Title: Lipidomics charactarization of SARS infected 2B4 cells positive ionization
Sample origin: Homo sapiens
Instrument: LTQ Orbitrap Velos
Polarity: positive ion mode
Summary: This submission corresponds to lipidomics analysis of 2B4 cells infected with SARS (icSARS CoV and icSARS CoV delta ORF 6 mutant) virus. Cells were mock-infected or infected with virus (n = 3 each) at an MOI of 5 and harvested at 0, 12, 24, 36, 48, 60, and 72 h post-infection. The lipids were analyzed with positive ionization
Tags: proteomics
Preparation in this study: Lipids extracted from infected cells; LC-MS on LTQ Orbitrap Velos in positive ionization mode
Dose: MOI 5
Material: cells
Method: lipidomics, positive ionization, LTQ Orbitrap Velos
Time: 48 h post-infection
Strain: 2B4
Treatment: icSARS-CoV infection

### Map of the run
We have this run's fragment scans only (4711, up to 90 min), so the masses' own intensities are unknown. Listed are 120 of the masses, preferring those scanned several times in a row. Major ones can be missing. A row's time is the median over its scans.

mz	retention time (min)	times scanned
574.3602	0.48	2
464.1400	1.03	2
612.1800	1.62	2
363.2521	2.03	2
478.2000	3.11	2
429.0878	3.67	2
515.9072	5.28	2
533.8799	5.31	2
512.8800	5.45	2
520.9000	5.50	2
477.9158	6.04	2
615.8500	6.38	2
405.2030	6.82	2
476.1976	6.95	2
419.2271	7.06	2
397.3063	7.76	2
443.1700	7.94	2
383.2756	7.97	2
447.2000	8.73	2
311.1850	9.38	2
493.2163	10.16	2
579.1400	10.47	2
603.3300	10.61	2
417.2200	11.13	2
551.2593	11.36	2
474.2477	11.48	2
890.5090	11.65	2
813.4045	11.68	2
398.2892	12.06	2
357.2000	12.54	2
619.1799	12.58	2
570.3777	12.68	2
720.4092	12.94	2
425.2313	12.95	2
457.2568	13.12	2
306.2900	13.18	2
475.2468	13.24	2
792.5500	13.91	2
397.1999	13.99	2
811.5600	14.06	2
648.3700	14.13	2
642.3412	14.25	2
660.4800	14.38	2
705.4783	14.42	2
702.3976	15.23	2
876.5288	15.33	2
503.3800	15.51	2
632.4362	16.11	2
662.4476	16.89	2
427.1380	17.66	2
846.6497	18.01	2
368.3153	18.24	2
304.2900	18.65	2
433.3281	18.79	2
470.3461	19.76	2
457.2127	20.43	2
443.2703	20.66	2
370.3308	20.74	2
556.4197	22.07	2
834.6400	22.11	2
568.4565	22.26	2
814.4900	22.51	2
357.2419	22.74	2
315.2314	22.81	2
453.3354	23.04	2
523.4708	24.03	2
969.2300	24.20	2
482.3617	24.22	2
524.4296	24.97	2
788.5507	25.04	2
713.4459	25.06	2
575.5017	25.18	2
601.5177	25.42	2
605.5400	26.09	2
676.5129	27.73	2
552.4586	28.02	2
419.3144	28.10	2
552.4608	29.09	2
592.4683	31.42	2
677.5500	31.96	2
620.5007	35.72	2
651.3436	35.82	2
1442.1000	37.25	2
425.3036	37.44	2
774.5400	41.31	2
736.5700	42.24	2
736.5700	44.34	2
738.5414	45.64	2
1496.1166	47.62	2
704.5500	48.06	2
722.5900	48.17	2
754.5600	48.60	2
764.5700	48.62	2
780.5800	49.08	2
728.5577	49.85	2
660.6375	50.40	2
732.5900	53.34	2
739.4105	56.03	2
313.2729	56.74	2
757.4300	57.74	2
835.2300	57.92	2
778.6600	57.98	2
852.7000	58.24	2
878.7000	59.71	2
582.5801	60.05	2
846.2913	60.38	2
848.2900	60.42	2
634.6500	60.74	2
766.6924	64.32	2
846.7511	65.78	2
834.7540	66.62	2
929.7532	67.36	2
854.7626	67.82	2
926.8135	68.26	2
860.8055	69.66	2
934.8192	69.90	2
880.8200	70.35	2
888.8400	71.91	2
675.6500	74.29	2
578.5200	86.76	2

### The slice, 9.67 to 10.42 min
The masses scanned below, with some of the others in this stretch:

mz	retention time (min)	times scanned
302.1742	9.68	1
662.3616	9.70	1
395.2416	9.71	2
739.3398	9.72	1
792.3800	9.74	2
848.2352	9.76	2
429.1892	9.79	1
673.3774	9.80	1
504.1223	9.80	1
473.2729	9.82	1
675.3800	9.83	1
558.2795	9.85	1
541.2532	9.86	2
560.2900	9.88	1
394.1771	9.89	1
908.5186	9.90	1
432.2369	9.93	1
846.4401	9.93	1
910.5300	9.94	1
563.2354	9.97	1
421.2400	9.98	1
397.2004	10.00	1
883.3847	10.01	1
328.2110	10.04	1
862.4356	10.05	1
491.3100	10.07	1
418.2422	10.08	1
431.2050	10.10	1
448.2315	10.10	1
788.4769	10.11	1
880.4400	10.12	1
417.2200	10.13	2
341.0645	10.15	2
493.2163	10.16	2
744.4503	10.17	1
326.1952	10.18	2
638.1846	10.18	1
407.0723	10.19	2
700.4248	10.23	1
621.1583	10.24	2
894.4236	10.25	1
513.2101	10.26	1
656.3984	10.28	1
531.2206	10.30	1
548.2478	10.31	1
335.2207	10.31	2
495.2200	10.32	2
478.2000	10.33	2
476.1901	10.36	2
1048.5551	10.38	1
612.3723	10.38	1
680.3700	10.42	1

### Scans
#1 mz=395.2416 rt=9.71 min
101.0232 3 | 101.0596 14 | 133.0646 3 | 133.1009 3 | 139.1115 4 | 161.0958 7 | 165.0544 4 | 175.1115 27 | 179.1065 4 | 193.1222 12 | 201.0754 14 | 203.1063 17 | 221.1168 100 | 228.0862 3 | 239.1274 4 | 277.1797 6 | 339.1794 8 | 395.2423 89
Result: Tentative composition C22H35O6+. This ion alone may not settle the call. Confidence 0.53.
Fragment ions:
- 101.0596 = C5H9O2+
- 139.1115 = C9H15O+
- 161.0958 = C11H13O+
- 165.0544 = C9H9O3+
- 175.1115 = C12H15O+
- 179.1065 = C11H15O2+
- 193.1222 = C12H17O2+
- 201.0754 = C9H13O5+ (C13H22O lost)
- 203.1063 = C13H15O2+ (C9H20O4 lost)
- 221.1168 = C13H17O3+ (C9H18O3 lost)
- 277.1797 = C17H25O3+ (C5H10O3 lost)
- 339.1794 = C18H27O6+ (C4H8 lost)
- 395.2423 = precursor

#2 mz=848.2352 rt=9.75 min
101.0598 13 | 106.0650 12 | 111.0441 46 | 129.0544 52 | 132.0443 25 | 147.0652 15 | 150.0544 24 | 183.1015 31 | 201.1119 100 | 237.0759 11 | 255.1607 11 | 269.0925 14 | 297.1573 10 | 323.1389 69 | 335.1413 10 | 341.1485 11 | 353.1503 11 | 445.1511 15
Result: Fragments with one fitting formula: 147.0652 C6H11O4+, 129.0544 C6H9O3+, 111.0441 C6H7O2+, 106.0650 C7H8N+, 101.0598 C5H9O2+. Formula: undetermined. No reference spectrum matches.

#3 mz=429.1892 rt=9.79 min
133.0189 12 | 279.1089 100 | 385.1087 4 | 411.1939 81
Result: Tentative composition C24H29O7+. This scan alone may not settle the call. Much of the strong signal is not assigned to this ion.

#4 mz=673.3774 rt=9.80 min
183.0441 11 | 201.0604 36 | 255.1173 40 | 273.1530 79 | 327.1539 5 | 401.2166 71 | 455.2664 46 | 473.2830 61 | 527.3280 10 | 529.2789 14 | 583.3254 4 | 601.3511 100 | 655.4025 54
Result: Tentative composition C34H57O13+. This scan alone may not settle the call. Much of the strong signal is not assigned to this ion.

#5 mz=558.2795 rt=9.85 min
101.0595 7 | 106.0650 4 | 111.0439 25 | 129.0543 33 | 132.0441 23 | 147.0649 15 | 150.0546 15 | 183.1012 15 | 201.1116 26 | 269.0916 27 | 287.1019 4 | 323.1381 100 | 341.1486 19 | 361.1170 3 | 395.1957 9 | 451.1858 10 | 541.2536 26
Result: Likely formula C29H36N2O8 ([M+NH4]+, ion C29H40N3O8+). Confidence 0.80.
Fragment ions:
- 101.0595 = C5H9O2+
- 111.0439 = C6H7O2+
- 129.0543 = C6H9O3+
- 132.0441 = C8H6NO+
- 147.0649 = C6H11O4+
- 150.0546 = C8H8NO2+
- 183.1012 = C10H15O3+
- 201.1116 = C10H17O4+
- 269.0916 = C15H13N2O3+
- 287.1019 = C15H15N2O4+
- 323.1381 = C19H19N2O3+
- 341.1486 = C19H21N2O4+
- 395.1957 = C23H27N2O4+ (C6H13NO4 lost)
- 541.2536 = C29H37N2O8+ (NH3 lost)

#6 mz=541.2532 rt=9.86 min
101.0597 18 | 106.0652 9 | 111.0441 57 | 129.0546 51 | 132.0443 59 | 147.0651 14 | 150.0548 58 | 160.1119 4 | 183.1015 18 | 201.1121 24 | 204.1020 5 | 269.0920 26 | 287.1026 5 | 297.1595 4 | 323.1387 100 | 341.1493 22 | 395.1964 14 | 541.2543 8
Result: Elutes with scan 5, and together they fit one molecule, C29H36N2O8, as [M+NH4]+ there and [M+H]+ here. So this ion is probably C29H37N2O8+.
Fragment ions:
- 101.0597 = C5H9O2+
- 106.0652 = C7H8N+
- 111.0441 = C6H7O2+
- 129.0546 = C6H9O3+
- 132.0443 = C8H6NO+
- 147.0651 = C6H11O4+
- 150.0548 = C8H8NO2+
- 160.1119 = C11H14N+
- 183.1015 = C10H15O3+
- 201.1121 = C10H17O4+
- 204.1020 = C12H14NO2+
- 269.0920 = C15H13N2O3+
- 287.1026 = C15H15N2O4+
- 323.1387 = C19H19N2O3+
- 341.1493 = C19H21N2O4+
- 395.1964 = C23H27N2O4+ (C6H10O4 lost)
- 541.2543 = precursor

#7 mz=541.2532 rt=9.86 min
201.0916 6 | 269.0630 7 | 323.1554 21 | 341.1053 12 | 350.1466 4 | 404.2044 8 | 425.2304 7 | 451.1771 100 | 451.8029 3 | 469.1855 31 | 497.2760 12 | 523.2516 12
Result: Appears at about the same time as scan 5, and the two masses fit one molecule, C29H36N2O8, as [M+NH4]+ there and [M+H]+ here. That would make the ion C29H37N2O8+.
Fragment ions:
- 201.0916 = C13H13O2+
- 404.2044 = C22H30NO6+ (C7H7NO2 lost)
- 425.2304 = C26H33O5+ (C3H4N2O3 lost)
- 451.1771 = C29H25NO4+•
- 469.1855 = C26H29O8+ (C3H8N2 lost)

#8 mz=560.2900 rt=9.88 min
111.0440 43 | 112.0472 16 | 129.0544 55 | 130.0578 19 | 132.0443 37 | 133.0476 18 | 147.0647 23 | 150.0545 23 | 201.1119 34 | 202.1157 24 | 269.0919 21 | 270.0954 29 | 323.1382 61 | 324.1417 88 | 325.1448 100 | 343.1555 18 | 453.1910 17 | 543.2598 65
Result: Fragments with one fitting formula: 129.0544 C6H9O3+, 111.0440 C6H7O2+. Formula: undetermined. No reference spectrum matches.

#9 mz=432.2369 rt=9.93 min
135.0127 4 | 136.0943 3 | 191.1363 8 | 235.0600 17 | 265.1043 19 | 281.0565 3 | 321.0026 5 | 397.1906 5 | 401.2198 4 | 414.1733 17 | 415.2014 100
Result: Tentative composition C24H34NO6+. This scan alone may not settle the call.

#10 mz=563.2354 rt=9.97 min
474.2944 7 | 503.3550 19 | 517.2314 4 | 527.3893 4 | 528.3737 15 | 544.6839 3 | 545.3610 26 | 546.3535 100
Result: Tentative composition C29H36N2NaO8+. This ion alone may not settle the call.

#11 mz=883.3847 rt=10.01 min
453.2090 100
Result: Tentative composition C48H60NaO14+. Confidence 0.80.
Fragment ions:
- 453.2090 = C21H34NaO9+

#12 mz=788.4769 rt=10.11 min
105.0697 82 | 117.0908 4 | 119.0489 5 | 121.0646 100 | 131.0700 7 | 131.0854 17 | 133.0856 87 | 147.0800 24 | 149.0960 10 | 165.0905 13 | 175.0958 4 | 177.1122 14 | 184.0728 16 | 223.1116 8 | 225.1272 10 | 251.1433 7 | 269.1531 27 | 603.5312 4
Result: Likely formula C40H66O14 ([M+NH4]+, ion C40H70NO14+). Confidence 0.80.
Fragment ions:
- 105.0697 = C8H9+
- 117.0908 = C6H13O2+
- 119.0489 = C8H7O+
- 121.0646 = C8H9O+
- 131.0700 = C6H11O3+
- 131.0854 = C10H11+
- 133.0856 = C6H13O3+
- 147.0800 = C10H11O+
- 149.0960 = C10H13O+
- 165.0905 = C10H13O2+
- 177.1122 = C8H17O4+
- 223.1116 = C16H15O+
- 225.1272 = C16H17O+
- 251.1433 = C18H19O+
- 269.1531 = C18H21O2+

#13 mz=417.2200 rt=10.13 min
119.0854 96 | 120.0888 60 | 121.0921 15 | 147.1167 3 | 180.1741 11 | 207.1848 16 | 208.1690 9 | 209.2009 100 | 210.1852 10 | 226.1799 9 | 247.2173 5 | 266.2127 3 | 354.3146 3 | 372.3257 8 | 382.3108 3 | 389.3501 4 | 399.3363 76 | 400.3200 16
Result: Tentative composition C23H33N2O3S+. This scan alone may not settle the call. Confidence 0.77.
Fragment ions:
- 119.0854 = C9H11+
- 180.1741 = C12H22N+
- 207.1848 = C13H23N2+
- 208.1690 = C13H22NO+
- 209.2009 = C13H25N2+
- 210.1852 = C13H24NO+
- 226.1799 = C13H24NO2+ (C10H9NOS lost)
- 247.2173 = C16H27N2+ (C7H6O3S lost)

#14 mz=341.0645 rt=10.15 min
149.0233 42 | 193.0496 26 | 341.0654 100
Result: Composition C18H13O7+; not identified further. Confidence 0.99. Likely class: Carboxylic acids and derivatives.
Fragment ions:
- 149.0233 = C8H5O3+ (C10H8O4 lost)
- 193.0496 = C10H9O4+ (C8H4O3 lost)
- 341.0654 = precursor

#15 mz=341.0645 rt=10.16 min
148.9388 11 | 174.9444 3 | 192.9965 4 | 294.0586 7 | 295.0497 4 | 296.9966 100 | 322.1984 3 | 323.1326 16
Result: Composition C18H13O7+; not identified further. This scan alone may not settle the call. Much of the strong signal is not assigned to this ion.

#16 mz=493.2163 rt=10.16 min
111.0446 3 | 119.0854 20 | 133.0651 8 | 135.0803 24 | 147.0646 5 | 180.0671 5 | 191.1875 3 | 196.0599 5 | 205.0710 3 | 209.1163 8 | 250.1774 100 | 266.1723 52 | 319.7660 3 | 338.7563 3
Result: Fragments with one fitting formula: 135.0803 C9H11O+, 119.0854 C9H11+. Ranked ion formulas (unconfirmed): C24H33N2O9+ 0.33. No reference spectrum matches.

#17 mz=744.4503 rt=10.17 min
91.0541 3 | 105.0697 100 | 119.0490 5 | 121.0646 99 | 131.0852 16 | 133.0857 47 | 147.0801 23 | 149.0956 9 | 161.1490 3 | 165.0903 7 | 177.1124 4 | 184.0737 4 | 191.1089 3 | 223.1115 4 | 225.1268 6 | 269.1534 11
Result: Likely formula C38H62O13 ([M+NH4]+, ion C38H66NO13+). Confidence 0.86.
Fragment ions:
- 105.0697 = C8H9+
- 119.0490 = C8H7O+
- 121.0646 = C8H9O+
- 131.0852 = C10H11+
- 133.0857 = C6H13O3+
- 147.0801 = C10H11O+
- 149.0956 = C10H13O+
- 165.0903 = C10H13O2+
- 225.1268 = C16H17O+
- 269.1534 = C18H21O2+
Ranked candidates for C38H62O13 [M+NH4]+:
- OCCOCCOCCOCCOCCOCCOCCOCCOCCOCCOCCOCCOc1ccc(CCc2ccccc2)cc1 (in silico), p=0.09
- CC(c1ccccc1)c1ccc(OCCOCCOCCOCCOCCOCCOCCOCCOCCOCCOCCOCCO)cc1 (in silico), p=0.04
- OCCOCCOCCOCCOCCOCCOCCOCCOCCOCCOCCOCCOc1ccccc1CCc1ccccc1 (in silico), p=0.03
- something else, p=0.84

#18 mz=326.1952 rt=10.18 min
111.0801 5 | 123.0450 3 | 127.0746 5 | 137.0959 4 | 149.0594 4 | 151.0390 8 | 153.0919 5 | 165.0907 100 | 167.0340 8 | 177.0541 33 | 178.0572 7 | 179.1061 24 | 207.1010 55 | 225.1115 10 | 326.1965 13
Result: Composition C17H28NO5+; not identified further. Confidence 0.95.
Fragment ions:
- 111.0801 = C7H11O+
- 127.0746 = C7H11O2+ (C10H17NO3 lost)
- 149.0594 = C9H9O2+ (C8H19NO3 lost)
- 151.0390 = C8H7O3+ (C9H21NO2 lost)
- 165.0907 = C10H13O2+ (C7H15NO3 lost)
- 167.0340 = C8H7O4+ (C9H21NO lost)
- 177.0541 = C10H9O3+
- 179.1061 = C11H15O2+ (C6H13NO3 lost)
- 207.1010 = C12H15O3+ (C5H13NO2 lost)
- 225.1115 = C12H17O4+ (C5H11NO lost)
- 326.1965 = precursor

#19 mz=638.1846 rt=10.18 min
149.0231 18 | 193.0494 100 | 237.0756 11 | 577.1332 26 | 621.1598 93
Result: Likely formula C32H28O13 ([M+NH4]+, ion C32H32NO13+). Confidence 0.73.
Fragment ions:
- 149.0231 = C8H5O3+
- 193.0494 = C10H9O4+
- 237.0756 = C12H13O5+
- 577.1332 = C30H25O12+ (C2H7NO lost)
- 621.1598 = C32H29O13+ (NH3 lost)
Ranked candidates for C32H28O13 [M+NH4]+:
- O=C1OCCOCCOC(=O)c2ccc(cc2)C(=O)OCCOC(=O)c2ccc(cc2)C(=O)OCCOC(=O)c2ccc1cc2, p=0.49
- something else, p=0.51

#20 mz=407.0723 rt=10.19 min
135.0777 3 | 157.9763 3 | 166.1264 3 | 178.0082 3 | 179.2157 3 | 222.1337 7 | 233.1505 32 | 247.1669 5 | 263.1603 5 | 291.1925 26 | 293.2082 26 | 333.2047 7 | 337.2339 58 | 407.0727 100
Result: Tentative composition C20H16NaO8+. This ion alone may not settle the call.

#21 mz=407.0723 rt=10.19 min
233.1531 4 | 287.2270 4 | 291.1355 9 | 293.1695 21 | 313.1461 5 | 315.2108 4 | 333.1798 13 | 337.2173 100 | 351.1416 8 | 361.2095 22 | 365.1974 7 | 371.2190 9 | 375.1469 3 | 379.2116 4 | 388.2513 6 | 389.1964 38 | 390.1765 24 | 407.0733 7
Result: Tentative composition C20H16NaO8+. This ion alone may not settle the call. Much of the strong signal is not assigned to this ion.

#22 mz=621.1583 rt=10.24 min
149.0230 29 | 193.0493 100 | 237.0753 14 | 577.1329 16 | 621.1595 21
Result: Comes out with scan 19, and the two masses fit one molecule, C32H28O13, as [M+NH4]+ there and [M+H]+ here. The ion is then C32H29O13+.
Fragment ions:
- 149.0230 = C8H5O3+
- 193.0493 = C10H9O4+
- 237.0753 = C12H13O5+
- 577.1329 = C30H25O12+ (C2H4O lost)
- 621.1595 = precursor

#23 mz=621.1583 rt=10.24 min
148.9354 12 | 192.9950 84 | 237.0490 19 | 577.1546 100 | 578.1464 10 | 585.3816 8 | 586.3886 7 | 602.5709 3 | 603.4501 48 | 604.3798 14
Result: Elutes with scan 19, and the two masses fit one molecule, C32H28O13, as [M+NH4]+ there and [M+H]+ here. So this ion is probably C32H29O13+.

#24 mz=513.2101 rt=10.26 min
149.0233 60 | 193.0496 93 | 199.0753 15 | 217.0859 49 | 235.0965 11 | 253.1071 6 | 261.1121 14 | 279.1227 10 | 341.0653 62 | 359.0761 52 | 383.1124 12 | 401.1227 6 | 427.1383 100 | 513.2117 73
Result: Tentative composition C28H33O9+. Confidence 0.56.
Fragment ions:
- 149.0233 = C8H5O3+
- 193.0496 = C10H9O4+
- 199.0753 = C13H11O2+
- 217.0859 = C13H13O3+
- 235.0965 = C13H15O4+
- 253.1071 = C13H17O5+
- 261.1121 = C15H17O4+
- 279.1227 = C15H19O5+
- 341.0653 = C18H13O7+ (C10H20O2 lost)
- 359.0761 = C18H15O8+ (C10H18O lost)
- 383.1124 = C21H19O7+ (C7H14O2 lost)
- 401.1227 = C21H21O8+ (C7H12O lost)
- 427.1383 = C23H23O8+ (C5H10O lost)
- 513.2117 = precursor

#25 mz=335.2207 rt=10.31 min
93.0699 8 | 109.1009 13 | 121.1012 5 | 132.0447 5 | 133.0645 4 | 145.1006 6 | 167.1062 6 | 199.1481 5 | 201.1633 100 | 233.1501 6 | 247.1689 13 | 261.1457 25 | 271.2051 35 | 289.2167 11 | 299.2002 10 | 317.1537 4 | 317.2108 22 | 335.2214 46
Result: Composition C20H31O4+; not identified further. Confidence 1.00.
Fragment ions:
- 93.0699 = C7H9+
- 109.1009 = C8H13+
- 121.1012 = C9H13+
- 133.0645 = C9H9O+
- 145.1006 = C11H13+ (C9H18O4 lost)
- 167.1062 = C10H15O2+ (C10H16O2 lost)
- 199.1481 = C15H19+ (C5H12O4 lost)
- 201.1633 = C15H21+ (C5H10O4 lost)
- 247.1689 = C16H23O2+ (C4H8O2 lost)
- 271.2051 = C19H27O+ (CH2O2 + H2O lost)
- 289.2167 = C19H29O2+ (CH2O2 lost)
- 299.2002 = C20H27O2+ (2 H2O lost)
- 317.2108 = C20H29O3+ (H2O lost)
- 335.2214 = precursor

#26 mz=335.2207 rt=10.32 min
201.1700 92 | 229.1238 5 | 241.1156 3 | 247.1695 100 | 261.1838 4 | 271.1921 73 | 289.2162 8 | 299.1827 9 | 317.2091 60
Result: Composition C20H31O4+; not identified further.

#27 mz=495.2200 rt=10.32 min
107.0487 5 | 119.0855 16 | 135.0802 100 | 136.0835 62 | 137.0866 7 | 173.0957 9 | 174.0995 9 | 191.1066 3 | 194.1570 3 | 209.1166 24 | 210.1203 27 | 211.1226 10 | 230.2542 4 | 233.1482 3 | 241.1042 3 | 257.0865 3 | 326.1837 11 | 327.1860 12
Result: Fragments with one fitting formula: 135.0802 C9H11O+, 119.0855 C9H11+. Formula: undetermined. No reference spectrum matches.

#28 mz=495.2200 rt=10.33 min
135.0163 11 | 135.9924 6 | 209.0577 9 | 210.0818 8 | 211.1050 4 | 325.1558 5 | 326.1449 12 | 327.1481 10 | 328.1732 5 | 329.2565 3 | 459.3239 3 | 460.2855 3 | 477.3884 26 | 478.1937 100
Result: Losses from the precursor: NH3 to 478.1937. Ranked ion formulas (unconfirmed): C19H36N4O9P+ 0.35. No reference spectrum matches.

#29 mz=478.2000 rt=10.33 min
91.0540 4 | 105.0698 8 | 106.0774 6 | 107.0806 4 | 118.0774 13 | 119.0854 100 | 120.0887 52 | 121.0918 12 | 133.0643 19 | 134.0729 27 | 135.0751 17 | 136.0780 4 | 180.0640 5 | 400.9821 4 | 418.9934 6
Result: Fragments with one fitting formula: 119.0854 C9H11+, 105.0698 C8H9+. Formula: undetermined. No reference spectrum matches.

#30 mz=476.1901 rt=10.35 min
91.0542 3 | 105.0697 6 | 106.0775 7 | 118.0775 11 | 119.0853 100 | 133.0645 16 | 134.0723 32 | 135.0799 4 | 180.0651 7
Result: Tentative composition C24H30NO9+. This scan alone may not settle the call. Confidence 0.78.
Fragment ions:
- 105.0697 = C8H9+
- 118.0775 = C9H10+•
- 119.0853 = C9H11+
- 133.0645 = C9H9O+
- 134.0723 = C9H10O+•
- 135.0799 = C9H11O+
- 180.0651 = C9H10NO3+

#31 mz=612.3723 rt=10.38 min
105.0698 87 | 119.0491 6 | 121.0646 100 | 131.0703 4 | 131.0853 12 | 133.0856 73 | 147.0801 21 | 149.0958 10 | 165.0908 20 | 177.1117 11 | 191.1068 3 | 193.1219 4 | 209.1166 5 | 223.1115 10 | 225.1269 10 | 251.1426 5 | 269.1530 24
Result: Likely formula C32H50O10 ([M+NH4]+, ion C32H54NO10+). Confidence 0.87.
Fragment ions:
- 105.0698 = C8H9+
- 119.0491 = C8H7O+
- 121.0646 = C8H9O+
- 131.0853 = C10H11+
- 133.0856 = C6H13O3+
- 147.0801 = C10H11O+
- 149.0958 = C10H13O+
- 165.0908 = C10H13O2+
- 177.1117 = C8H17O4+
- 209.1166 = C12H17O3+
- 223.1115 = C16H15O+
- 225.1269 = C16H17O+
- 251.1426 = C18H19O+
- 269.1530 = C18H21O2+
Ranked candidates for C32H50O10 [M+NH4]+:
- CC(c1ccccc1)c1ccc(OCCOCCOCCOCCOCCOCCOCCOCCOCCO)cc1 (in silico), p=0.09
- OCCOCCOCCOCCOCCOCCOCCOCCOCCOc1ccccc1CCc1ccccc1 (in silico), p=0.03
- something else, p=0.88

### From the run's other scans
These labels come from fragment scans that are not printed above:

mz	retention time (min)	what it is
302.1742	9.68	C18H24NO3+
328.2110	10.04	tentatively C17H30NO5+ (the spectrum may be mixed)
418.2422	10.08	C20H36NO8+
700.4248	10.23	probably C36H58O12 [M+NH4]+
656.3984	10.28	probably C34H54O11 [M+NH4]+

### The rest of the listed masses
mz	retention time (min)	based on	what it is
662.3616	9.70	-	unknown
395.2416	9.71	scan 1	tentatively C22H35O6+
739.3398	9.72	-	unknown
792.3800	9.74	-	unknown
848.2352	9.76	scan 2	unknown
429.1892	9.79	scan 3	tentatively C24H29O7+ (the spectrum may be mixed)
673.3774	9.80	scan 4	tentatively C34H57O13+ (the spectrum may be mixed)
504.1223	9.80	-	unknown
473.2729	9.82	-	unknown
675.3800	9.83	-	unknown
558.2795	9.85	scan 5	probably C29H36N2O8 [M+NH4]+
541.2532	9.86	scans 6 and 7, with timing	probably [M+H]+ of the molecule that gives 558.2795 (C29H36N2O8)
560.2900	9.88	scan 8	unknown
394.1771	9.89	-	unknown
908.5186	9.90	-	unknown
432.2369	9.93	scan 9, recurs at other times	tentatively C24H34NO6+ (perhaps background, or a peak's tail)
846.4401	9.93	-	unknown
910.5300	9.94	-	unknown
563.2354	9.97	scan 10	tentatively C29H36N2NaO8+
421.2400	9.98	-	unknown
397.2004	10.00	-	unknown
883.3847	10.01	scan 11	tentatively C48H60NaO14+
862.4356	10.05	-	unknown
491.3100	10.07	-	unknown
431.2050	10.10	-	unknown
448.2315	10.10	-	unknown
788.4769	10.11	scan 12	probably C40H66O14 [M+NH4]+
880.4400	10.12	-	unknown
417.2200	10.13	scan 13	tentatively C23H33N2O3S+
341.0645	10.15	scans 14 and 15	C18H13O7+
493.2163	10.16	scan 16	unknown
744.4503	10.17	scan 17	probably C38H62O13 [M+NH4]+
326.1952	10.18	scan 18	C17H28NO5+
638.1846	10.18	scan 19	probably C32H28O13 [M+NH4]+
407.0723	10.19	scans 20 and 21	tentatively C20H16NaO8+
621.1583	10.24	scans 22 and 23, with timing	probably [M+H]+ of the molecule that gives 638.1846 (C32H28O13)
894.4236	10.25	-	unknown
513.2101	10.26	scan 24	tentatively C28H33O9+
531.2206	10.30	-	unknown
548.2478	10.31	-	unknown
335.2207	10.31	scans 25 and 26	C20H31O4+
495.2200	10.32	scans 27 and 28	unknown
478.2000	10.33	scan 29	unknown
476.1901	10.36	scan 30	tentatively C24H30NO9+
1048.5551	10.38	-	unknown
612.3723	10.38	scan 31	probably C32H50O10 [M+NH4]+
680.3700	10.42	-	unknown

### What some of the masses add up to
- At 9.85 min, 2 masses probably come from one molecule, C29H36N2O8: 558.2795 [M+NH4]+ and 541.2532 [M+H]+.
- At 10.18 min, 2 masses probably come from one molecule, C32H28O13: 638.1846 [M+NH4]+ and 621.1583 [M+H]+.